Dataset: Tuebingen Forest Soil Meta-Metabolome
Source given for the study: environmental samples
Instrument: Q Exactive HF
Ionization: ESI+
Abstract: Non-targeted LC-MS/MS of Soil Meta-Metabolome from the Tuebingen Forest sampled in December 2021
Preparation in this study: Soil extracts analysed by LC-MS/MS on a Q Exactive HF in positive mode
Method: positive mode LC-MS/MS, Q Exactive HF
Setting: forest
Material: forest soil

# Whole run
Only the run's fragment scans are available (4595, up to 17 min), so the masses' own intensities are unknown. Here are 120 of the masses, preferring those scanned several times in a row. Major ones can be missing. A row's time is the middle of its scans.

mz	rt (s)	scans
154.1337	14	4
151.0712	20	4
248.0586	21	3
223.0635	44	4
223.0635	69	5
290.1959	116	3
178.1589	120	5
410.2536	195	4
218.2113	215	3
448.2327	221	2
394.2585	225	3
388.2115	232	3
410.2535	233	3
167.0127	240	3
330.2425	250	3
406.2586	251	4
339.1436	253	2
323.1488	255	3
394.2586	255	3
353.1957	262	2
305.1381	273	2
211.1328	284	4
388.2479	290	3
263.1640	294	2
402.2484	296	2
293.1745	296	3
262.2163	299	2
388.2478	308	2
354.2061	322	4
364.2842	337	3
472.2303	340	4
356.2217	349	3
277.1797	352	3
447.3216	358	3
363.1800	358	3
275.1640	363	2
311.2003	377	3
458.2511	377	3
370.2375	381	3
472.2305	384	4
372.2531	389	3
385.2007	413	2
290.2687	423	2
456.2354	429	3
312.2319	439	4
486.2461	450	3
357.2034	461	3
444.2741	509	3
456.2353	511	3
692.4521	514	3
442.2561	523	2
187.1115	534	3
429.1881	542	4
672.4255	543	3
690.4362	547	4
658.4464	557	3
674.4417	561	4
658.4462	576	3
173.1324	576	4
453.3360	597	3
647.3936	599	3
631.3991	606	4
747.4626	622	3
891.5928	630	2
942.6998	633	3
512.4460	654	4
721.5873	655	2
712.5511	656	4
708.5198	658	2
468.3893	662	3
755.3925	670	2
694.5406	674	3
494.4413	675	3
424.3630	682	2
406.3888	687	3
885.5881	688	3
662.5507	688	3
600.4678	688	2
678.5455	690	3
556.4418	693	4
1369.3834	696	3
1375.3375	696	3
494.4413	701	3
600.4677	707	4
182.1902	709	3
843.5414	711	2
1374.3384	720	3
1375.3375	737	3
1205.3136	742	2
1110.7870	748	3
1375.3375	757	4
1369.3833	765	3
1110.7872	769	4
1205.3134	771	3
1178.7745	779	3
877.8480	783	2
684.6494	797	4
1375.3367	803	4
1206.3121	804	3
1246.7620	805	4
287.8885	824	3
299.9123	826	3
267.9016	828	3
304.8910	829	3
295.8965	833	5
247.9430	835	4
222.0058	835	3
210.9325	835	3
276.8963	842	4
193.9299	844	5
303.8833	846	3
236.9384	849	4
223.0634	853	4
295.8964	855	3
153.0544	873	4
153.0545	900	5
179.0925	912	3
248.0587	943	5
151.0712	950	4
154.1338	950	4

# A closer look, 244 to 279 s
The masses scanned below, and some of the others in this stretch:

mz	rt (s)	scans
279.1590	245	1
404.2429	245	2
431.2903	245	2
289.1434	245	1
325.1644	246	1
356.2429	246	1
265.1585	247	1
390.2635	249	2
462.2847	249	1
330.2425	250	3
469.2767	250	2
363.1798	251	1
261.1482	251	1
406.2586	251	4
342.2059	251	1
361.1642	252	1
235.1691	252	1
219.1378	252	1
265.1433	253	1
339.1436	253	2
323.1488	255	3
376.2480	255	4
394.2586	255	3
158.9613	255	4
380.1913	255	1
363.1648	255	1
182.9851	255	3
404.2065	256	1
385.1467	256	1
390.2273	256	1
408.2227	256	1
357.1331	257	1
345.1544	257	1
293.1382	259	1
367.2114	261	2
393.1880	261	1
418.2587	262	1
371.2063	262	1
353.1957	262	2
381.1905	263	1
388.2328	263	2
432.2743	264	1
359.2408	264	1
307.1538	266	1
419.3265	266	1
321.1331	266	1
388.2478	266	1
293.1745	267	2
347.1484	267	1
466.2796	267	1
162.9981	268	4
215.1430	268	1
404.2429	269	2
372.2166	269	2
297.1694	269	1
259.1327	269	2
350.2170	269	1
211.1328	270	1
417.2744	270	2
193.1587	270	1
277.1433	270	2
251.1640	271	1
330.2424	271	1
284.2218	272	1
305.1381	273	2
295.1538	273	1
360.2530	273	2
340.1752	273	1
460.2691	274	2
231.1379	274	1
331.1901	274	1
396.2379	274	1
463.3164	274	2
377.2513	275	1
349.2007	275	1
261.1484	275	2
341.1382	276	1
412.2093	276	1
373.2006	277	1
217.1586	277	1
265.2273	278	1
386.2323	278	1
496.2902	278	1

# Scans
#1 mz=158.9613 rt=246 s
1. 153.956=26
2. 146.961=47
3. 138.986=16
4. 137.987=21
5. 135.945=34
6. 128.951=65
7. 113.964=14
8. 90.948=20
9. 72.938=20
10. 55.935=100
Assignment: Likely salt cluster ion. (p = 0.80)

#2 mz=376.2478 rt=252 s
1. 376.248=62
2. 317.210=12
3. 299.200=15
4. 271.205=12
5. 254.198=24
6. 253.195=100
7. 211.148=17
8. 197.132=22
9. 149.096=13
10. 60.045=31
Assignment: The ion is C22H34NO4+. (p = 1.00). Class: Prenol lipids.
Fragment ions: 149.096 C10H13O+; 197.132 C15H17+; 211.148 C16H19+; 253.195 C19H25+; 299.200 C20H27O2+; 317.210 C20H29O3+; 376.248 C22H34NO4+ precursor

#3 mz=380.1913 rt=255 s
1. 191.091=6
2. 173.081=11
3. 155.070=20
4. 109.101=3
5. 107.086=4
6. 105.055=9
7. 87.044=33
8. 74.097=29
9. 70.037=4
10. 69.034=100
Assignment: The ion is C16H30NO9+. (p = 1.00). Class: Carboxylic acids and derivatives.
Fragment ions: 69.034 C4H5O+; 87.044 C4H7O2+; 105.055 C4H9O3+; 107.086 C8H11+; 155.070 C8H11O3+; 173.081 C8H13O4+; 191.091 C8H15O5+

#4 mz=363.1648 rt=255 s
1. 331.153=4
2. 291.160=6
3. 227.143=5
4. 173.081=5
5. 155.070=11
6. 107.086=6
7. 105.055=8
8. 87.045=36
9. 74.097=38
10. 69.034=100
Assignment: Ion C16H27O9+, likely [M+H]+ of C16H26O9; structure open. (p = 0.89).
Fragment ions: 69.034 C4H5O+; 87.045 C4H7O2+; 105.055 C4H9O3+; 107.086 C8H11+; 155.070 C8H11O3+; 173.081 C8H13O4+
Structure candidates for C16H26O9 [M+H]+, most likely first: CC(O)CC(=O)OC(C)CC(=O)OC(C)CC(=O)OC(C)CC(=O)O, p=0.49; none of these, p=0.51

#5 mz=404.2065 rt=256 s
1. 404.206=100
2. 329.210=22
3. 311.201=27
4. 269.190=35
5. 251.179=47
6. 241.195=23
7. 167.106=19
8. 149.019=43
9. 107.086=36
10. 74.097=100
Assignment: The ion is C22H30NO6+. This ion alone may not settle the call. (p = 0.94).
Fragment ions: 74.097 C4H12N+; 107.086 C8H11+; 167.106 C10H15O2+; 241.195 C18H25+; 251.179 C19H23+; 269.190 C19H25O+; 311.201 C21H27O2+; 329.210 C21H29O3+; 404.206 C22H30NO6+ precursor

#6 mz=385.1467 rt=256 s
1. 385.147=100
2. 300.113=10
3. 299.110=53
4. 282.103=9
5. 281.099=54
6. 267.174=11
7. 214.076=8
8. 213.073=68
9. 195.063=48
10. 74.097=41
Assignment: Comes out with scan 4, and together they fit one molecule, C16H26O9, as [M+H]+ there and [M+Na]+ here. Likely CC(O)CC(=O)OC(C)CC(=O)OC(C)CC(=O)OC(C)CC(=O)O (C16H26O9, [M+Na]+). (p = 0.75). Class: Carboxylic acids and derivatives.
Fragment ions: 195.063 C8H12NaO4+; 213.073 C8H14NaO5+; 281.099 C12H18NaO6+; 299.110 C12H20NaO7+; 385.147 C16H26NaO9+ precursor
Structure candidates for C16H26O9 [M+Na]+, most likely first: CC(O)CC(=O)OC(C)CC(=O)OC(C)CC(=O)OC(C)CC(=O)O, p=0.75; none of these, p=0.25

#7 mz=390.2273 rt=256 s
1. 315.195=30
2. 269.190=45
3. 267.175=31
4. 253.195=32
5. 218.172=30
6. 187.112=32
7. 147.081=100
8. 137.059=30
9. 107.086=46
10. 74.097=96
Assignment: The ion is C22H32NO5+. (p = 0.94).
Fragment ions: 74.097 C4H12N+; 107.086 C8H11+; 137.059 C8H9O2+; 147.081 C10H11O+; 187.112 C13H15O+; 253.195 C19H25+; 267.175 C19H23O+; 269.190 C19H25O+; 315.195 C20H27O3+

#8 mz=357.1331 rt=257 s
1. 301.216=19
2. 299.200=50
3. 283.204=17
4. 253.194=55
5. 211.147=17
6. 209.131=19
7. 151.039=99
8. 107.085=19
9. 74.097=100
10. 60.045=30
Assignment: Ion C20H21O6+, likely [M+H]+ of C20H20O6; structure open.

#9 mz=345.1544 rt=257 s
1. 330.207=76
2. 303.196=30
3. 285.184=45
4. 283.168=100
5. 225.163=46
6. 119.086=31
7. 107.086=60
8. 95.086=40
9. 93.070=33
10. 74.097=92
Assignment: Ion formula probably C16H25O8+. A better scan would help confirm this. (p = 0.77).
Fragment ions: 93.070 C7H9+; 95.086 C7H11+; 107.086 C8H11+; 119.086 C9H11+

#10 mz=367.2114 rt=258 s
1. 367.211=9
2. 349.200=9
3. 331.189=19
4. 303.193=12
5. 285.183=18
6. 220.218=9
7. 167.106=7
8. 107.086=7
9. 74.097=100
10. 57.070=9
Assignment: Ion C20H31O6+, likely [M+H]+ of C20H30O6; structure open. Some main peaks are unassigned, so the spectrum may be mixed.

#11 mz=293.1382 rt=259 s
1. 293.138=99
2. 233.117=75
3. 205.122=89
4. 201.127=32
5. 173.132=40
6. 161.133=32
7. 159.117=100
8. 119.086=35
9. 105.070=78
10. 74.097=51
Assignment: Ion C16H21O5+, likely [M+H]+ of C16H20O5; structure open. (p = 0.79).
Fragment ions: 105.070 C8H9+; 119.086 C9H11+; 161.133 C12H17+; 201.127 C14H17O+; 205.122 C13H17O2+; 233.117 C14H17O3+; 293.138 C16H21O5+ precursor

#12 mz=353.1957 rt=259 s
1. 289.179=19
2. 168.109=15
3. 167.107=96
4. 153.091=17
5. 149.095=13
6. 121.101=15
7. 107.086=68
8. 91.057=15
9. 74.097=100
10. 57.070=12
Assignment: Ion formula probably C19H29O6+. (p = 0.59).
Fragment ions: 57.070 C4H9+; 107.086 C8H11+; 149.095 C10H13O+; 153.091 C9H13O2+; 167.107 C10H15O2+

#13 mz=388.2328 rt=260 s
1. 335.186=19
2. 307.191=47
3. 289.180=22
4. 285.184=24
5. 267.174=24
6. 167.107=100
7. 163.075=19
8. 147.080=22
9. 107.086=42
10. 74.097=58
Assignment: Ion formula probably C19H34NO7+. (p = 0.79).
Fragment ions: 107.086 C8H11+; 147.080 C10H11O+; 163.075 C10H11O2+; 167.107 C10H15O2+; 289.180 C18H25O3+; 307.191 C18H27O4+; 335.186 C19H27O5+

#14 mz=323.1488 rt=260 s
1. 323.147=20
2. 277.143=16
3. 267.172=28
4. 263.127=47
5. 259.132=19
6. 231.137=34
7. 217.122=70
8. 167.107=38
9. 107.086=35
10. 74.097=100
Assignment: Ion C17H23O6+, likely [M+H]+ of C17H22O6; structure open. (p = 0.93).
Fragment ions: 107.086 C8H11+; 167.107 C10H15O2+; 217.122 C14H17O2+; 231.137 C15H19O2+; 259.132 C16H19O3+; 263.127 C15H19O4+; 277.143 C16H21O4+; 323.147 C17H23O6+ precursor

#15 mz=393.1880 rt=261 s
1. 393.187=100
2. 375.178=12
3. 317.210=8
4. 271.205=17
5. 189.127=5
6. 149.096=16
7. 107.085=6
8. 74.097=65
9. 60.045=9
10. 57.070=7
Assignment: Ion formula probably C19H30NaO7+. This ion alone may not settle the call.

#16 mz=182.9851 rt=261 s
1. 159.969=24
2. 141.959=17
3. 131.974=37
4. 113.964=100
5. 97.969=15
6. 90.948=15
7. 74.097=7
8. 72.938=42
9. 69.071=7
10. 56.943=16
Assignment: Likely inorganic or metal-containing ion. (p = 0.80)

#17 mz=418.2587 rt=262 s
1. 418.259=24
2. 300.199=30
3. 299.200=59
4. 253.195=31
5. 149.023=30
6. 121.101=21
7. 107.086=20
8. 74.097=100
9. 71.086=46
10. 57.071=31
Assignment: Ion formula probably C24H36NO5+. (p = 0.77).
Fragment ions: 57.071 C4H9+; 71.086 C5H11+; 74.097 C4H12N+; 107.086 C8H11+; 149.023 C8H5O3+; 253.195 C19H25+; 299.200 C20H27O2+; 418.259 C24H36NO5+ precursor

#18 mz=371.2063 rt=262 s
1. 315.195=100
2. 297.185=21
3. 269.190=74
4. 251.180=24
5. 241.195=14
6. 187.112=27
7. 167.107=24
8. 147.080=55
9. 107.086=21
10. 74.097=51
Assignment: Ion formula probably C19H31O7+. This ion alone may not settle the call. Some main peaks are unassigned, so the spectrum may be mixed.

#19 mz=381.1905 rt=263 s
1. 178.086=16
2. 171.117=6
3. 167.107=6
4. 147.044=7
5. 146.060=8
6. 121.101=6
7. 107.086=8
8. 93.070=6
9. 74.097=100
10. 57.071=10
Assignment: Ion C20H29O7+, likely [M+H]+ of C20H28O7; structure open. Some main peaks are unassigned, so the spectrum may be mixed.

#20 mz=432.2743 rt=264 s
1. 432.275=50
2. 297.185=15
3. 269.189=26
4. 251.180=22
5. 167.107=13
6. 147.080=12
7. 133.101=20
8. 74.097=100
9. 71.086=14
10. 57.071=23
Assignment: Ion formula probably C25H38NO5+. (p = 0.61).
Fragment ions: 57.071 C4H9+; 71.086 C5H11+; 74.097 C4H12N+; 147.080 C10H11O+; 167.107 C10H15O2+; 251.180 C19H23+; 269.189 C19H25O+; 297.185 C20H25O2+; 432.275 C25H38NO5+ precursor

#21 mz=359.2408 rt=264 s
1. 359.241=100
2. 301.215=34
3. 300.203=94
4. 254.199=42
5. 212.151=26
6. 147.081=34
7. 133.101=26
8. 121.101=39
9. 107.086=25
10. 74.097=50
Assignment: Ion formula probably C22H32NO3+. The selected precursor is its M+1 isotope peak. (p = 0.86)

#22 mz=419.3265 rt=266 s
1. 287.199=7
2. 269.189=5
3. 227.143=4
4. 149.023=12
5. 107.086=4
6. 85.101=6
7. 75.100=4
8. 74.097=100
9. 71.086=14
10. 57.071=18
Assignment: By mass alone: 149.023 C8H5O3+, 85.101 C6H13+, 71.086 C5H11+.

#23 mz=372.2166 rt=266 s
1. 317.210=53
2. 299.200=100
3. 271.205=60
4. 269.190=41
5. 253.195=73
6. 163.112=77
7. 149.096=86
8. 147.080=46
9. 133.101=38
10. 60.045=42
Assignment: Ion formula probably C22H30NO4+. (p = 0.65).
Fragment ions: 60.045 C2H6NO+; 147.080 C10H11O+; 149.096 C10H13O+; 163.112 C11H15O+; 253.195 C19H25+; 269.190 C19H25O+; 271.205 C19H27O+; 299.200 C20H27O2+

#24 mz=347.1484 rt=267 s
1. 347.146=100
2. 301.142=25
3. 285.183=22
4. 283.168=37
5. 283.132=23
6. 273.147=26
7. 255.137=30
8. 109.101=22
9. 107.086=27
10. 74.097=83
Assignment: By mass alone: 109.101 C8H13+, 107.086 C8H11+.

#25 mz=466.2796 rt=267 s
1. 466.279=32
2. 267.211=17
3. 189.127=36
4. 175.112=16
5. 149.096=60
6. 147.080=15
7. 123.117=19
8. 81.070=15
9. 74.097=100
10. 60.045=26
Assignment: Ion formula probably C25H40NO7+. This spectrum alone may not be enough to confirm it. (p = 0.56).
Fragment ions: 81.070 C6H9+; 123.117 C9H15+; 147.080 C10H11O+; 149.096 C10H13O+; 175.112 C12H15O+; 189.127 C13H17O+; 267.211 C20H27+; 466.279 C25H40NO7+ precursor

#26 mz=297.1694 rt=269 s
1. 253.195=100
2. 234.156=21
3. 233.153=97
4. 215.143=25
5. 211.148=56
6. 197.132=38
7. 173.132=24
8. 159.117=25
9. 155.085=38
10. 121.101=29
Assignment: Ion C16H25O5+, likely [M+H]+ of C16H24O5; structure open. (p = 0.92).
Fragment ions: 155.085 C12H11+; 197.132 C15H17+; 215.143 C15H19O+; 233.153 C15H21O2+

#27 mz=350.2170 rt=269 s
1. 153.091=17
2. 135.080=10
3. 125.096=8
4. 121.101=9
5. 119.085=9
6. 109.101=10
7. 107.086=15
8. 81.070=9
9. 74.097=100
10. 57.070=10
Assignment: Ion formula probably C16H32NO7+. (p = 0.79).
Fragment ions: 57.070 C4H9+; 81.070 C6H9+; 107.086 C8H11+; 109.101 C8H13+; 119.085 C9H11+; 125.096 C8H13O+; 135.080 C9H11O+; 153.091 C9H13O2+

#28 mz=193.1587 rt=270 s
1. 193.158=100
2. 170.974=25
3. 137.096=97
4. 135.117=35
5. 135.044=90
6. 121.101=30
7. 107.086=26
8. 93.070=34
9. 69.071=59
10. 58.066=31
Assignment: Ion C13H21O+, likely [M+H]+ of C13H20O; structure open. (p = 0.78).
Fragment ions: 69.071 C5H9+; 93.070 C7H9+; 107.086 C8H11+; 137.096 C9H13O+; 193.158 C13H21O+ precursor

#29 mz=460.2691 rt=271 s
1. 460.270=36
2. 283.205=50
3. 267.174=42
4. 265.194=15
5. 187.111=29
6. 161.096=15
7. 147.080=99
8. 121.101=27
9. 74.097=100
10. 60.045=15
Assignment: Ion formula probably C26H38NO6+. (p = 0.82).
Fragment ions: 60.045 C2H6NO+; 74.097 C4H12N+; 147.080 C10H11O+; 161.096 C11H13O+; 187.111 C13H15O+; 265.194 C20H25+; 267.174 C19H23O+; 283.205 C20H27O+; 460.270 C26H38NO6+ precursor

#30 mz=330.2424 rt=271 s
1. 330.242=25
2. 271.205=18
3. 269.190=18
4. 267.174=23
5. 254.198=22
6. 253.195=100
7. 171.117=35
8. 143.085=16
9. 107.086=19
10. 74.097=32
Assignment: The ion is C21H32NO2+. (p = 0.96).
Fragment ions: 74.097 C4H12N+; 107.086 C8H11+; 143.085 C11H11+; 253.195 C19H25+; 267.174 C19H23O+; 269.190 C19H25O+; 271.205 C19H27O+; 330.242 C21H32NO2+ precursor

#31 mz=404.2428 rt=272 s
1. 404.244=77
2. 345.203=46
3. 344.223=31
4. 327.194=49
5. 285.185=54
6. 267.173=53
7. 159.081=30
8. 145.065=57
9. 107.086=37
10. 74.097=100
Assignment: Ion formula probably C23H34NO5+. (p = 0.79).
Fragment ions: 74.097 C4H12N+; 107.086 C8H11+; 145.065 C10H9O+; 159.081 C11H11O+; 285.185 C19H25O2+; 344.223 C21H30NO3+; 404.244 C23H34NO5+ precursor

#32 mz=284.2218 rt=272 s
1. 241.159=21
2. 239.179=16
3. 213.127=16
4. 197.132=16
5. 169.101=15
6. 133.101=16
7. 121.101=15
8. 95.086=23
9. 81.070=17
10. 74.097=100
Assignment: The ion is C16H30NO3+. (p = 0.99).
Fragment ions: 81.070 C6H9+; 95.086 C7H11+

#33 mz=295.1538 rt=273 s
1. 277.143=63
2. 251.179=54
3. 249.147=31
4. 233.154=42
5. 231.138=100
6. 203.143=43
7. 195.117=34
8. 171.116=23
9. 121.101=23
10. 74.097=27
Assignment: The ion is C16H23O5+. This ion alone may not settle the call. (p = 0.97).
Fragment ions: 195.117 C15H15+; 203.143 C14H19O+; 231.138 C15H19O2+; 233.154 C15H21O2+; 277.143 C16H21O4+

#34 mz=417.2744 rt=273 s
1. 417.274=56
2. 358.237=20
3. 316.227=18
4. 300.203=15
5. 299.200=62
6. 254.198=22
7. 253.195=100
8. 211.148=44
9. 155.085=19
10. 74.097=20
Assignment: The ion is C24H37N2O4+. This ion alone may not settle the call. (p = 0.98).
Fragment ions: 74.097 C4H12N+; 155.085 C12H11+; 211.148 C16H19+; 253.195 C19H25+; 299.200 C20H27O2+; 316.227 C20H30NO2+; 417.274 C24H37N2O4+ precursor

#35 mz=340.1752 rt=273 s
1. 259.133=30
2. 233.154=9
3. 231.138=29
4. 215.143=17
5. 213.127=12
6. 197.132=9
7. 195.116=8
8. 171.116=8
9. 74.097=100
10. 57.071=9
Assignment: The ion is C17H26NO6+. (p = 0.92).
Fragment ions: 57.071 C4H9+; 195.116 C15H15+; 197.132 C15H17+; 213.127 C15H17O+; 215.143 C15H19O+; 231.138 C15H19O2+; 233.154 C15H21O2+; 259.133 C16H19O3+

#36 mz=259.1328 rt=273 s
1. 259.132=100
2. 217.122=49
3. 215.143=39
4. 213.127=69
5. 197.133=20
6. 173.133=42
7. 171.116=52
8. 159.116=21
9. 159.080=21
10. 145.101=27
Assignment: The ion is C16H19O3+. (p = 0.99).
Fragment ions: 159.080 C11H11O+; 197.133 C15H17+; 213.127 C15H17O+; 215.143 C15H19O+; 217.122 C14H17O2+; 259.132 C16H19O3+ precursor

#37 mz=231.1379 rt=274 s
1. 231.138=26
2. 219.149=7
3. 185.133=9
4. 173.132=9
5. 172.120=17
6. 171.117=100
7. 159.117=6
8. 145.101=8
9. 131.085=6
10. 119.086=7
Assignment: The ion is C15H19O2+. (p = 0.99).
Fragment ions: 119.086 C9H11+; 185.133 C14H17+; 231.138 C15H19O2+ precursor

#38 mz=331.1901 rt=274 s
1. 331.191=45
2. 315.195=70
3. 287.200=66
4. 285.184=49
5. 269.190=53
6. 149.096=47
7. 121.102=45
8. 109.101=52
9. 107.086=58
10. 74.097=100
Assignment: The ion is C20H27O4+. (p = 1.00).
Fragment ions: 107.086 C8H11+; 109.101 C8H13+; 149.096 C10H13O+; 269.190 C19H25O+; 285.184 C19H25O2+; 287.200 C19H27O2+; 331.191 C20H27O4+ precursor

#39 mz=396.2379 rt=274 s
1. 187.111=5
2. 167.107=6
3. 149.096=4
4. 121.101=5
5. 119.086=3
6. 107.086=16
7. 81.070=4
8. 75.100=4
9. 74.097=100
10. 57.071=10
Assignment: The ion is C21H34NO6+. (p = 0.97).
Fragment ions: 57.071 C4H9+; 81.070 C6H9+; 107.086 C8H11+; 167.107 C10H15O2+; 187.111 C13H15O+

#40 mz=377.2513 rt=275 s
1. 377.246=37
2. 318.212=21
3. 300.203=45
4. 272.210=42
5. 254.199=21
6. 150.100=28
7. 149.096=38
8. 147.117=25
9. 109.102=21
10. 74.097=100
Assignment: The ion is C22H34NO4+. The selected precursor is its M+1 isotope peak. (p = 0.98)

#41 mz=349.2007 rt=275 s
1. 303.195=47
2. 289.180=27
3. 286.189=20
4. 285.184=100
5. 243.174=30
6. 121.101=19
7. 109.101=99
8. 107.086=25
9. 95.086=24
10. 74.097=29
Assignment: Ion C20H29O5+, likely [M+H]+ of C20H28O5; structure open. (p = 0.94).
Fragment ions: 95.086 C7H11+; 107.086 C8H11+; 109.101 C8H13+; 243.174 C17H23O+; 285.184 C19H25O2+; 289.180 C18H25O3+; 303.195 C19H27O3+

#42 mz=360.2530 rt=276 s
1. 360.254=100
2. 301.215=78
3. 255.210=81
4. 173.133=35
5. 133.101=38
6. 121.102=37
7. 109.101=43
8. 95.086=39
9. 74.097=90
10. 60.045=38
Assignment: Ion C22H34NO3+, likely [M+H]+ of C22H33NO3; structure open. (p = 0.82). Class: Prenol lipids.
Fragment ions: 60.045 C2H6NO+; 74.097 C4H12N+; 95.086 C7H11+; 109.101 C8H13+; 255.210 C19H27+; 360.254 C22H34NO3+ precursor

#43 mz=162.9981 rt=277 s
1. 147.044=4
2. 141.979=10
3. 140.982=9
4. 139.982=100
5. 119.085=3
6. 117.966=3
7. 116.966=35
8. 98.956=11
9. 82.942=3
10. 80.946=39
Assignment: Likely inorganic or metal-containing ion. (p = 0.80)

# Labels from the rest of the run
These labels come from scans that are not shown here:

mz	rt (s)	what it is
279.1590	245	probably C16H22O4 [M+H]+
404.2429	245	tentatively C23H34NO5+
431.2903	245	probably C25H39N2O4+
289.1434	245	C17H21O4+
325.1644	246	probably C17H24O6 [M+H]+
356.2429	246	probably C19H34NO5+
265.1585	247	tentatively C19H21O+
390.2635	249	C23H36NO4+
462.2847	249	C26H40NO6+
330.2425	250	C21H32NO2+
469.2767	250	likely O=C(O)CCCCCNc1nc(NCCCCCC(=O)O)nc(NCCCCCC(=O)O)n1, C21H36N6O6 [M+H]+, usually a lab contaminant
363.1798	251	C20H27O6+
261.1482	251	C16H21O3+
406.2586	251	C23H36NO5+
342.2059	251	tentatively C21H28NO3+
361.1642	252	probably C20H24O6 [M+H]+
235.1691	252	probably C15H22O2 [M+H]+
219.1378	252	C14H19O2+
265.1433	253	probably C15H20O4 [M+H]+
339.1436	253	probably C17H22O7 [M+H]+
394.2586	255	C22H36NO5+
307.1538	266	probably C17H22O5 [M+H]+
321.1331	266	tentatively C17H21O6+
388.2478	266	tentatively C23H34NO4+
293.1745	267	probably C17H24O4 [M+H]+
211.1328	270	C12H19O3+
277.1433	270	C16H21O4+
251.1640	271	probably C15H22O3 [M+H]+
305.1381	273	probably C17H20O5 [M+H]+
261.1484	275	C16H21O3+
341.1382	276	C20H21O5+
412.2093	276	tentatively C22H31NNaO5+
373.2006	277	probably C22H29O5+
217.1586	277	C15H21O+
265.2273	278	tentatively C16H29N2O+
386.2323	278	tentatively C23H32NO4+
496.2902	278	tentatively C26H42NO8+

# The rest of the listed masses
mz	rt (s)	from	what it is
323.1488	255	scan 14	probably C17H22O6 [M+H]+
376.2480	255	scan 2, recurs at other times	C22H34NO4+ (perhaps background, or a peak's tail)
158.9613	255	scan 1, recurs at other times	probably a salt cluster ion (perhaps background, or a peak's tail)
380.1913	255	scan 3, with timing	probably [M+NH4]+ of the molecule that gives 385.1467 (C16H26O9)
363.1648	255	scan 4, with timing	probably [M+H]+ of the molecule that gives 385.1467 (C16H26O9)
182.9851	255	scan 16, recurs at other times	probably an inorganic or metal-containing ion (perhaps background, or a peak's tail)
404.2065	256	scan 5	probably C22H30NO6+
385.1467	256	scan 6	likely CC(O)CC(=O)OC(C)CC(=O)OC(C)CC(=O)OC(C)CC(=O)O, C16H26O9 [M+Na]+
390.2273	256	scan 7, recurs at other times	C22H32NO5+ (perhaps background, or a peak's tail)
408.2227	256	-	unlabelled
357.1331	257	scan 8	probably C20H20O6 [M+H]+
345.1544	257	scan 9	tentatively C16H25O8+
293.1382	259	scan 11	probably C16H20O5 [M+H]+
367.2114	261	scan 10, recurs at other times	probably C20H30O6 [M+H]+ (the spectrum may be mixed) (perhaps background, or a peak's tail)
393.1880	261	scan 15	tentatively C19H30NaO7+
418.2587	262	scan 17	tentatively C24H36NO5+
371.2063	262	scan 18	tentatively C19H31O7+ (the spectrum may be mixed)
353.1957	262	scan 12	tentatively C19H29O6+
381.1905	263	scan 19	probably C20H28O7 [M+H]+ (the spectrum may be mixed)
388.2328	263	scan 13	tentatively C19H34NO7+
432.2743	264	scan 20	tentatively C25H38NO5+
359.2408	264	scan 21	perhaps an isotope peak of C22H32NO3+
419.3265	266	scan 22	unlabelled
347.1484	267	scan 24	unlabelled
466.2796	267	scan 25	tentatively C25H40NO7+
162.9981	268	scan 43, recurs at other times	probably an inorganic or metal-containing ion (perhaps background, or a peak's tail)
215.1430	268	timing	probably [M+H-2H2O]+ of the molecule that gives 251.1640 (C15H22O3)
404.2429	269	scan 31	tentatively C23H34NO5+
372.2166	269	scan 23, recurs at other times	tentatively C22H30NO4+ (perhaps background, or a peak's tail)
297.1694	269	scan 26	probably C16H24O5 [M+H]+
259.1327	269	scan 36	C16H19O3+
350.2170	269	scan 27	tentatively C16H32NO7+
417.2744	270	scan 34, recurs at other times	probably C24H37N2O4+ (perhaps background, or a peak's tail)
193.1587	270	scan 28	probably C13H20O [M+H]+
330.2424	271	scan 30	C21H32NO2+
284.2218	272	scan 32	C16H30NO3+
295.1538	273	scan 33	probably C16H23O5+
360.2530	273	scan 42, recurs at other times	probably C22H33NO3 [M+H]+ (perhaps background, or a peak's tail)
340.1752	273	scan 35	C17H26NO6+
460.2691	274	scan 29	tentatively C26H38NO6+
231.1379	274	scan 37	C15H19O2+
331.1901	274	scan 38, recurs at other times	C20H27O4+ (perhaps background, or a peak's tail)
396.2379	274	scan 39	C21H34NO6+
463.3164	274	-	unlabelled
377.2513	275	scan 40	perhaps an isotope peak of C22H34NO4+
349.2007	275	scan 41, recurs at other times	probably C20H28O5 [M+H]+ (perhaps background, or a peak's tail)

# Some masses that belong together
- At 256 s, 3 masses probably come from one molecule, likely CC(O)CC(=O)OC(C)CC(=O)OC(C)CC(=O)OC(C)CC(=O)O (C16H26O9): 385.1467 [M+Na]+, 363.1648 [M+H]+ and 380.1913 [M+NH4]+.
- At 271 s, 2 masses probably come from one molecule, C15H22O3: 251.1640 [M+H]+ and 215.1430 [M+H-2H2O]+.